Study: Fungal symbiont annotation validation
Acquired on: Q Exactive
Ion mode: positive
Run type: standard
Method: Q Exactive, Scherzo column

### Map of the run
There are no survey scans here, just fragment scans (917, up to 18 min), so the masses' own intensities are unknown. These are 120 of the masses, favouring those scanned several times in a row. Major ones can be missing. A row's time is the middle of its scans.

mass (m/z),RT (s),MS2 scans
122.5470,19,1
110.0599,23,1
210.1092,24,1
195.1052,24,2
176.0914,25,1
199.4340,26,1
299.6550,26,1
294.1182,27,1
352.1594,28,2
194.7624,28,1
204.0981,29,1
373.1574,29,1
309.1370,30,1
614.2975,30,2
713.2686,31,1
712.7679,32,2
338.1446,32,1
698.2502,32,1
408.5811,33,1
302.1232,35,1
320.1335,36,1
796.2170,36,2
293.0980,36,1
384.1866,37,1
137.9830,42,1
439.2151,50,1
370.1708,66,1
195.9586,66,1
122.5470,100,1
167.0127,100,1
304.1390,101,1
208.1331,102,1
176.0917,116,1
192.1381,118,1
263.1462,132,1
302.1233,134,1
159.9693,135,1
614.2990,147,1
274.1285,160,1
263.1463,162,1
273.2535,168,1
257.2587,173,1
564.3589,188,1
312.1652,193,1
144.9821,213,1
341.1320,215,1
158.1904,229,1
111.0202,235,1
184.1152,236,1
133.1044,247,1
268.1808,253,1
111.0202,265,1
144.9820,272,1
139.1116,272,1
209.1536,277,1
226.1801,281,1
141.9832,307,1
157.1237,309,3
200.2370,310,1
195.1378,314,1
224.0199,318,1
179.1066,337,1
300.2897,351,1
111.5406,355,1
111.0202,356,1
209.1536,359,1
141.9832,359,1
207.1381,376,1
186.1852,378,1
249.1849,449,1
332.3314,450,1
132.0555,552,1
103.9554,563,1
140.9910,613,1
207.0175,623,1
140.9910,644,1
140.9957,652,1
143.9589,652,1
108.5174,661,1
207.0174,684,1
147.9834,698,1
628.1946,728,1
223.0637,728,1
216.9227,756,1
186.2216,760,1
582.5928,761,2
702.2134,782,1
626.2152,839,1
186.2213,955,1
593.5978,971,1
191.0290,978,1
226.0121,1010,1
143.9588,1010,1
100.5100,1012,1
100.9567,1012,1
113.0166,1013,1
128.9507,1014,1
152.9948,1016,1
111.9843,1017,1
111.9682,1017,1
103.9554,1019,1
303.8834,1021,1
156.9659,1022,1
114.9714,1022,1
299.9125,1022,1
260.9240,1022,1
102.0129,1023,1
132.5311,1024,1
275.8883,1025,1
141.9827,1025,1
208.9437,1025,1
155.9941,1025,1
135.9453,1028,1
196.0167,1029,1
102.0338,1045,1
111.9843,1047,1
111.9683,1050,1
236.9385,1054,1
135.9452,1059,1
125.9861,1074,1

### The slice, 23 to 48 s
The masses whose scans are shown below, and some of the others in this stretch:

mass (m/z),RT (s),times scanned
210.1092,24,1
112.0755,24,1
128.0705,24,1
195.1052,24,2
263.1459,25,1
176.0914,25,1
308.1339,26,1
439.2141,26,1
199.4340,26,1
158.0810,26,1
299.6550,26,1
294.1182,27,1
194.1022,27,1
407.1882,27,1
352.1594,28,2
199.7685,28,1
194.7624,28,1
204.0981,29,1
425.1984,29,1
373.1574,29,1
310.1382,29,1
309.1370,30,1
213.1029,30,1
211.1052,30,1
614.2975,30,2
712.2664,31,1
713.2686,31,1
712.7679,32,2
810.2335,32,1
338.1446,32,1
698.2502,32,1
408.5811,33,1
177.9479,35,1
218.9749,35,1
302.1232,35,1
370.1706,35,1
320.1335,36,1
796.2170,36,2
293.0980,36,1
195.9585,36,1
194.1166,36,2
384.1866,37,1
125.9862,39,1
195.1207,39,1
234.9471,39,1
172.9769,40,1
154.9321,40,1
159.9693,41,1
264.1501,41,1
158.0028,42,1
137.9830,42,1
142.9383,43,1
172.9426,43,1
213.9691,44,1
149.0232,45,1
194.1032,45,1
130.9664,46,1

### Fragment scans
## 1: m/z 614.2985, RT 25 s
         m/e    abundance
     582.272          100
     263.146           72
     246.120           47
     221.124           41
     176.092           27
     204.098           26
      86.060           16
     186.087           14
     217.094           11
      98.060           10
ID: Precursor loses CH4O to 582.272.

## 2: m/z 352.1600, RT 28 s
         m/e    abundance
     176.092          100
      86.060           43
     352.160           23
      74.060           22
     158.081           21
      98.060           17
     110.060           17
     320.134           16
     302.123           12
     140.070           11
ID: Ion formula C14H26NO9+; adduct and structure open. (p = 0.99). Likely class: Organooxygen compounds.
Assigned peaks: 74.060 C3H8NO+; 86.060 C4H8NO+; 98.060 C5H8NO+; 110.060 C6H8NO+; 140.070 C7H10NO2+; 158.081 C7H12NO3+; 176.092 C7H14NO4+; 302.123 C13H20NO7+; 320.134 C13H22NO8+ loss of CH4O; 352.160 C14H26NO9+ precursor

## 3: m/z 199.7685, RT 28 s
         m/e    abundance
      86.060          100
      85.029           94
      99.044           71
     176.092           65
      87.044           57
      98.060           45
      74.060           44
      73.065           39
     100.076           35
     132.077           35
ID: No annotation.

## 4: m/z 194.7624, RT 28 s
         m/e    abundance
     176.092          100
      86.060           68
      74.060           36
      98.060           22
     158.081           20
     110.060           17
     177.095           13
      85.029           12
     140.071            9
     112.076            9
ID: No annotation.

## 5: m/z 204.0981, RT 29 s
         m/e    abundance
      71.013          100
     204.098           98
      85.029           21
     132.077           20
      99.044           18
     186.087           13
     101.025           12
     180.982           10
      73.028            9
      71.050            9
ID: Tentative composition C7H14N3O4+. (p = 0.61).
Assigned peaks: 71.013 C3H3O2+; 71.050 C4H7O+; 73.028 C3H5O2+; 85.029 C4H5O2+; 99.044 C5H7O2+; 132.077 C4H10N3O2+ loss of C3H4O2; 186.087 C7H12N3O3+ loss of H2O; 204.098 C7H14N3O4+ precursor

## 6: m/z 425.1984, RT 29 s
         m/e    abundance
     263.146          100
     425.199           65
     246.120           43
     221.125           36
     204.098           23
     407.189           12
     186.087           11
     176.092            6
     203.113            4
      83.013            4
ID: C14H29N6O9+; most likely C14H28N6O9 as [M+H]+. No structure assigned. (p = 0.95). Likely class: Organooxygen compounds.
Assigned peaks: 176.092 C7H14NO4+; 186.087 C7H12N3O3+; 203.113 C7H15N4O3+; 204.098 C7H14N3O4+; 221.125 C7H17N4O4+; 246.120 C8H16N5O4+; 263.146 C8H19N6O4+; 407.189 C14H27N6O8+ loss of H2O; 425.199 C14H29N6O9+ precursor

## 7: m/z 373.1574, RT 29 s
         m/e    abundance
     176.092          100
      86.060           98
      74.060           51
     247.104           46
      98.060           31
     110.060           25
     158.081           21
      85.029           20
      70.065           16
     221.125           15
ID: Not annotated.

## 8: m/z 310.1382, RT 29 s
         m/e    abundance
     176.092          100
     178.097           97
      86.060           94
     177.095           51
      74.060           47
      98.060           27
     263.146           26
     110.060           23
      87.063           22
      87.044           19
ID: Precursor loses C5H8O4 to 178.097.

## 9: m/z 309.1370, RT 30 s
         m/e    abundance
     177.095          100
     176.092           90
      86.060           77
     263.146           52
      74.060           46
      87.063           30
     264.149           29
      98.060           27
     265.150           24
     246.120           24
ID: Precursor loses C5H8O4 to 177.095.

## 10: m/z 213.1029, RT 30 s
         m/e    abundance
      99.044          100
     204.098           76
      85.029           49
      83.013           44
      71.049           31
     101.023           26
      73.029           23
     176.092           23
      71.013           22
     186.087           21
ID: Not annotated.

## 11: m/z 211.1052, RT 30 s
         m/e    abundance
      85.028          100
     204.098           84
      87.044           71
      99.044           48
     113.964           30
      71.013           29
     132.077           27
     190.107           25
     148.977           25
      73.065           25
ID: Unassigned.

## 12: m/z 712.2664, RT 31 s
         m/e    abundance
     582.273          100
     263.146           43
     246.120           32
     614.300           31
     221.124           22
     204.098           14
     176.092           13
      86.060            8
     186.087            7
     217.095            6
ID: Unassigned.

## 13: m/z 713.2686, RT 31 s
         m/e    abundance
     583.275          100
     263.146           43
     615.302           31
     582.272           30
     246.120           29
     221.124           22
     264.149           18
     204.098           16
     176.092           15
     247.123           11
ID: Unassigned.

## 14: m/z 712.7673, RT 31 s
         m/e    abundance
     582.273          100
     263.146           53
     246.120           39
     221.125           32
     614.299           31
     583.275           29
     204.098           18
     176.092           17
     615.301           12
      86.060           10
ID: Not annotated.

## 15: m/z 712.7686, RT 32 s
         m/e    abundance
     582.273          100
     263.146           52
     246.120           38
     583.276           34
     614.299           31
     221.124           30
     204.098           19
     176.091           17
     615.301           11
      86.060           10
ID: Unknown.

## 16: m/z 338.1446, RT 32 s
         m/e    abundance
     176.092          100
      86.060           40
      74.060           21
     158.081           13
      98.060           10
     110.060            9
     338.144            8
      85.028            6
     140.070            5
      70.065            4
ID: Ion formula C13H24NO9+; adduct and structure open. (p = 1.00).
Assigned peaks: 70.065 C4H8N+; 74.060 C3H8NO+; 85.028 C4H5O2+; 86.060 C4H8NO+; 98.060 C5H8NO+; 110.060 C6H8NO+; 140.070 C7H10NO2+; 158.081 C7H12NO3+; 176.092 C7H14NO4+; 338.144 C13H24NO9+ precursor

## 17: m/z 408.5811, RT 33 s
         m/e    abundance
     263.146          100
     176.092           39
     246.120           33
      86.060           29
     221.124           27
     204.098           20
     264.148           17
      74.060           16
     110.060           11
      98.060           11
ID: No confident match or formula.

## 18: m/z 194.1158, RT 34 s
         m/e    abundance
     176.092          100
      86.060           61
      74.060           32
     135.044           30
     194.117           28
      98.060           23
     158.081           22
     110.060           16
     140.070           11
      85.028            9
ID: C11H16NO2+; most likely C11H15NO2 as [M+H]+. No structure assigned. (p = 0.85).
Assigned peaks: 74.060 C3H8NO+; 85.028 C4H5O2+; 86.060 C4H8NO+; 98.060 C5H8NO+ loss of C6H8O; 110.060 C6H8NO+ loss of C5H8O; 135.044 C8H7O2+ loss of C3H9N; 140.070 C7H10NO2+ loss of C4H6; 194.117 C11H16NO2+ precursor

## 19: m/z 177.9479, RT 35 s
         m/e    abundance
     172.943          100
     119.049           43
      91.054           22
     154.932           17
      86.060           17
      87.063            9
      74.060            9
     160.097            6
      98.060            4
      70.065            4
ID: No annotation.

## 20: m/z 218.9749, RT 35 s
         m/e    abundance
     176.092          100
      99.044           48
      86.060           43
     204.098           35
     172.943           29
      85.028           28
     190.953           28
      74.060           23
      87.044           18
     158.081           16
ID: No confident match or formula.

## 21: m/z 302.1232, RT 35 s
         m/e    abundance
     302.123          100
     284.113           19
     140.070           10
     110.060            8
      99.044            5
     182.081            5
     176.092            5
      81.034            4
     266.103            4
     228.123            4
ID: Ion formula C13H20NO7+; adduct and structure open. (p = 0.98).
Assigned peaks: 81.034 C5H5O+; 99.044 C5H7O2+; 110.060 C6H8NO+; 140.070 C7H10NO2+; 176.092 C7H14NO4+; 182.081 C9H12NO3+; 228.123 C11H18NO4+ loss of C2H2O3; 266.103 C13H16NO5+ loss of 2 H2O; 284.113 C13H18NO6+ loss of H2O; 302.123 C13H20NO7+ precursor

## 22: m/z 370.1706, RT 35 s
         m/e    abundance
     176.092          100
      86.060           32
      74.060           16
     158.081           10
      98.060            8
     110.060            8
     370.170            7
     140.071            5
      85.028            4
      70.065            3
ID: Ion formula C14H28NO10+; adduct and structure open. (p = 1.00). Likely class: Organooxygen compounds.
Assigned peaks: 74.060 C3H8NO+; 85.028 C4H5O2+; 86.060 C4H8NO+; 98.060 C5H8NO+; 110.060 C6H8NO+; 140.071 C7H10NO2+; 158.081 C7H12NO3+; 176.092 C7H14NO4+; 370.170 C14H28NO10+ precursor

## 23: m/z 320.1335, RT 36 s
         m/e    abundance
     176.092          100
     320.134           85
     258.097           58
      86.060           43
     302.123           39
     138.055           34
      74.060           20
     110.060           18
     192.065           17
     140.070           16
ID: Ion formula C13H22NO8+; adduct and structure open. (p = 0.96).
Assigned peaks: 74.060 C3H8NO+; 86.060 C4H8NO+; 110.060 C6H8NO+; 138.055 C7H8NO2+; 140.070 C7H10NO2+; 176.092 C7H14NO4+; 192.065 C10H10NO3+; 258.097 C11H16NO6+ loss of C2H6O2; 302.123 C13H20NO7+ loss of H2O; 320.134 C13H22NO8+ precursor

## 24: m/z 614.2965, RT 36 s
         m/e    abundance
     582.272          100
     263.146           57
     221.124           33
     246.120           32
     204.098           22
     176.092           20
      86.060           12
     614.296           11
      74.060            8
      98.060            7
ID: No annotation.

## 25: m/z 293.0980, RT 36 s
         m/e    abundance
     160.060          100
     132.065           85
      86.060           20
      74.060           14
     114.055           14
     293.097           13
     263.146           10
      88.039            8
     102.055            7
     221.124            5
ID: C10H16N2O8, seen as [M+H]+. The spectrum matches EDTA, C(=O)(O)CN(CCN(CC(=O)O)CC(=O)O)CC(=O)O (MSI level 2). Compound class: Organic acids and derivatives / Carboxylic acids and derivatives.
Assigned peaks: 74.060 C3H8NO+; 86.060 C4H8NO+; 88.039 C3H6NO2+; 102.055 C4H8NO2+; 114.055 C5H8NO2+; 132.065 C5H10NO3+; 160.060 C6H10NO4+ (*CCN(CC(=O)O)CC(=O)O); 293.097 C10H17N2O8+ precursor

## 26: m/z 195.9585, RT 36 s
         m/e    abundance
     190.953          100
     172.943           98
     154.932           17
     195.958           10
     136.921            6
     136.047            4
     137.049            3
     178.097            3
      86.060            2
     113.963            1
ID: Likely inorganic or metal-containing ion. (p = 0.80)

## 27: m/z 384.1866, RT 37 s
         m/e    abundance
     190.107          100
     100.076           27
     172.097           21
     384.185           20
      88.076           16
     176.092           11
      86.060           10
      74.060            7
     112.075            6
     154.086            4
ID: Ion formula C15H30NO10+; adduct and structure open. (p = 0.95).
Assigned peaks: 74.060 C3H8NO+; 86.060 C4H8NO+; 88.076 C4H10NO+; 100.076 C5H10NO+; 112.075 C6H10NO+; 172.097 C8H14NO3+; 176.092 C7H14NO4+; 190.107 C8H16NO4+; 384.185 C15H30NO10+ precursor

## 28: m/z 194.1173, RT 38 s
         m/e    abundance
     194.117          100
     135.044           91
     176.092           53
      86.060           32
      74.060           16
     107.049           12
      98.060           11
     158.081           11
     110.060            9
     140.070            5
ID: C11H16NO2+; most likely C11H15NO2 as [M+H]+. No structure assigned. (p = 0.85).
Assigned peaks: 74.060 C3H8NO+; 86.060 C4H8NO+; 98.060 C5H8NO+ loss of C6H8O; 107.049 C7H7O+ loss of C4H9NO; 110.060 C6H8NO+ loss of C5H8O; 135.044 C8H7O2+ loss of C3H9N; 140.070 C7H10NO2+ loss of C4H6; 194.117 C11H16NO2+ precursor

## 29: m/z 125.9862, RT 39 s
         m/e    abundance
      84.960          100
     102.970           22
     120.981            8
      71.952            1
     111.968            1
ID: Reads as calcium adduct ion (CaC3H4NO2+). (p = 0.65)

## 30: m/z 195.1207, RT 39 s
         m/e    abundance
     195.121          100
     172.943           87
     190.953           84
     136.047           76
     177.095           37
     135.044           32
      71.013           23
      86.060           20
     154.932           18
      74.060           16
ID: Tentative composition C11H16NO2+. The selected precursor is its M+1 isotope peak.

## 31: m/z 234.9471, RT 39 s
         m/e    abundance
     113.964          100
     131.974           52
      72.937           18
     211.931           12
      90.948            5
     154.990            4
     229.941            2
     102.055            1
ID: Likely inorganic or metal-containing ion. (p = 0.80)

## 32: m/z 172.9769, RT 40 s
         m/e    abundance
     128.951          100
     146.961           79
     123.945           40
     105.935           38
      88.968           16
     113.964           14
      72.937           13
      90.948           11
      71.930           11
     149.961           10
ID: Likely inorganic or metal-containing ion. (p = 0.80)

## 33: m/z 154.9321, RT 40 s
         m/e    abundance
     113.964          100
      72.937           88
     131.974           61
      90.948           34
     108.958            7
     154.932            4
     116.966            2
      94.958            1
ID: Likely inorganic or metal-containing ion. (p = 0.80)

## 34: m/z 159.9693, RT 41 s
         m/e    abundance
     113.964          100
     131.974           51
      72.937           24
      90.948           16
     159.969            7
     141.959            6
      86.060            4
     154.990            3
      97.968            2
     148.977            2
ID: Likely inorganic or metal-containing ion. (p = 0.80)

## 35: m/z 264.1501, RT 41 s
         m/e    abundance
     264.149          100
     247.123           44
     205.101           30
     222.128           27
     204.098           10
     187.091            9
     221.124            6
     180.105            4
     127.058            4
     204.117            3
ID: Precursor loses NH3 to 247.123. Formula candidates: C17H18N3+ 0.79. Top candidate: [M+H]+ of C17H17N3. If C17H18N3+: assigned ions: 247.123 C17H15N2+, 222.128 C16H16N+, 205.101 C16H13+.

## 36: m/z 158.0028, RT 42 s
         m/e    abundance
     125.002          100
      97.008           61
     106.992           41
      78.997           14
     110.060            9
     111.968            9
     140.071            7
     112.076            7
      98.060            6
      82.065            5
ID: Not annotated.

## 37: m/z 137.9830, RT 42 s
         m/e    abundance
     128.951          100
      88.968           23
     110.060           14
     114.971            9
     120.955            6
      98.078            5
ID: Likely inorganic or metal-containing ion. (p = 0.80)

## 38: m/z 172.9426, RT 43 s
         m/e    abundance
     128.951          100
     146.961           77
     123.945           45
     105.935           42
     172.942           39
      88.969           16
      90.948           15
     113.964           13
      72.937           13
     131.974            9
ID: Likely inorganic or metal-containing ion. (p = 0.65)

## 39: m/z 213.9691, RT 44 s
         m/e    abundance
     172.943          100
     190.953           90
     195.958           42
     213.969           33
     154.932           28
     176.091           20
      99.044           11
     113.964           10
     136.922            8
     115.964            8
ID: Likely inorganic or metal-containing ion. (p = 0.80)

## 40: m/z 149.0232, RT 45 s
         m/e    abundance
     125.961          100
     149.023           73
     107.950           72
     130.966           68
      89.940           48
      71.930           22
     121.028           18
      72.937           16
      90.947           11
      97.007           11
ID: Likely inorganic or metal-containing ion. (p = 0.80)

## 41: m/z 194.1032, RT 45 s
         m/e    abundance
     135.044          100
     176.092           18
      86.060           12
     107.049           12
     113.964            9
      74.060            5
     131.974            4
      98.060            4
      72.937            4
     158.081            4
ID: C7H16NO5+; most likely C7H15NO5 as [M+H]+. No structure assigned.

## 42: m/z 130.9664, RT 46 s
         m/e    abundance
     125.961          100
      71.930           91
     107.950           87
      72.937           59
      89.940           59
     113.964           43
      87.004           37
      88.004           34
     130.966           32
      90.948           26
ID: Reads as iron adduct ion (FeC2H5NO2+). (p = 0.97)

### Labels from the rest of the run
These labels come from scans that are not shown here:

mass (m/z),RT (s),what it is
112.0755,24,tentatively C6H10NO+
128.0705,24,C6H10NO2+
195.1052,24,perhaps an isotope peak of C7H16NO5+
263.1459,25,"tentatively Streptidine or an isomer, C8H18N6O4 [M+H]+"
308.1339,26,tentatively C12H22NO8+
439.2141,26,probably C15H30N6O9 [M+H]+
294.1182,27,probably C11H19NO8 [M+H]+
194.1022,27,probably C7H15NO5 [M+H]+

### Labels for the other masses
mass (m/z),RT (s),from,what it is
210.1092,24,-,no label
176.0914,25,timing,probably [M+H-H2O]+ of the molecule that gives 194.1022 (C7H15NO5)
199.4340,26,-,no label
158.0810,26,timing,probably [M+H-2H2O]+ of the molecule that gives 194.1022 (C7H15NO5)
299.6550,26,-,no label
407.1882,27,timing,probably [M+H-H2O]+ of the molecule that gives 425.1984 (C14H28N6O9)
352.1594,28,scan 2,C14H26NO9+
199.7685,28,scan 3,no label
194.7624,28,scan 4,no label
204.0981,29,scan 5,tentatively C7H14N3O4+
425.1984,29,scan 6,probably C14H28N6O9 [M+H]+
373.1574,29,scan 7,no label
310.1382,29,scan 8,no label
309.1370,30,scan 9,no label
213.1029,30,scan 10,no label
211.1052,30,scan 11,no label
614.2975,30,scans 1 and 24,no label
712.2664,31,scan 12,no label
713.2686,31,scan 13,no label
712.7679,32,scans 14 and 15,no label
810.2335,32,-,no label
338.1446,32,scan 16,C13H24NO9+
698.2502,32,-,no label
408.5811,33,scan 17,no label
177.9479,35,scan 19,no label
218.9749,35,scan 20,no label
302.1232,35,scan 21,C13H20NO7+
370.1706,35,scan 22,C14H28NO10+
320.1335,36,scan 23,C13H22NO8+
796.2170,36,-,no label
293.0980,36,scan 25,"putatively EDTA, C10H16N2O8 [M+H]+, usually a lab contaminant"
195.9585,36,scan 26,probably an inorganic or metal-containing ion
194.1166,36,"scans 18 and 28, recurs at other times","probably C11H15NO2 [M+H]+ (perhaps background, or a peak's tail)"
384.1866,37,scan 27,C15H30NO10+
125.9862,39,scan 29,probably a calcium adduct ion
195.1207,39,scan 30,perhaps an isotope peak of C11H16NO2+
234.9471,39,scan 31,probably an inorganic or metal-containing ion
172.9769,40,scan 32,probably an inorganic or metal-containing ion
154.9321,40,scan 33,probably an inorganic or metal-containing ion
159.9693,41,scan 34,probably an inorganic or metal-containing ion
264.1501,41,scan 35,no label
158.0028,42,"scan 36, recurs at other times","no label (perhaps background, or a peak's tail)"
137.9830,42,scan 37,probably an inorganic or metal-containing ion
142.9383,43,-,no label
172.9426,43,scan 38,probably an inorganic or metal-containing ion
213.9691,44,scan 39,probably an inorganic or metal-containing ion
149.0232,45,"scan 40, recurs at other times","probably an inorganic or metal-containing ion (perhaps background, or a peak's tail)"
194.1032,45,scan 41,probably C7H15NO5 [M+H]+
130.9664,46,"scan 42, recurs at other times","probably an iron adduct ion (perhaps background, or a peak's tail)"

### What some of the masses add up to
- At 27 s, 3 masses probably come from one molecule, C7H15NO5: 194.1022 [M+H]+, 176.0914 [M+H-H2O]+ and 158.0810 [M+H-2H2O]+.
- At 29 s, 2 masses probably come from one molecule, C14H28N6O9: 425.1984 [M+H]+ and 407.1882 [M+H-H2O]+.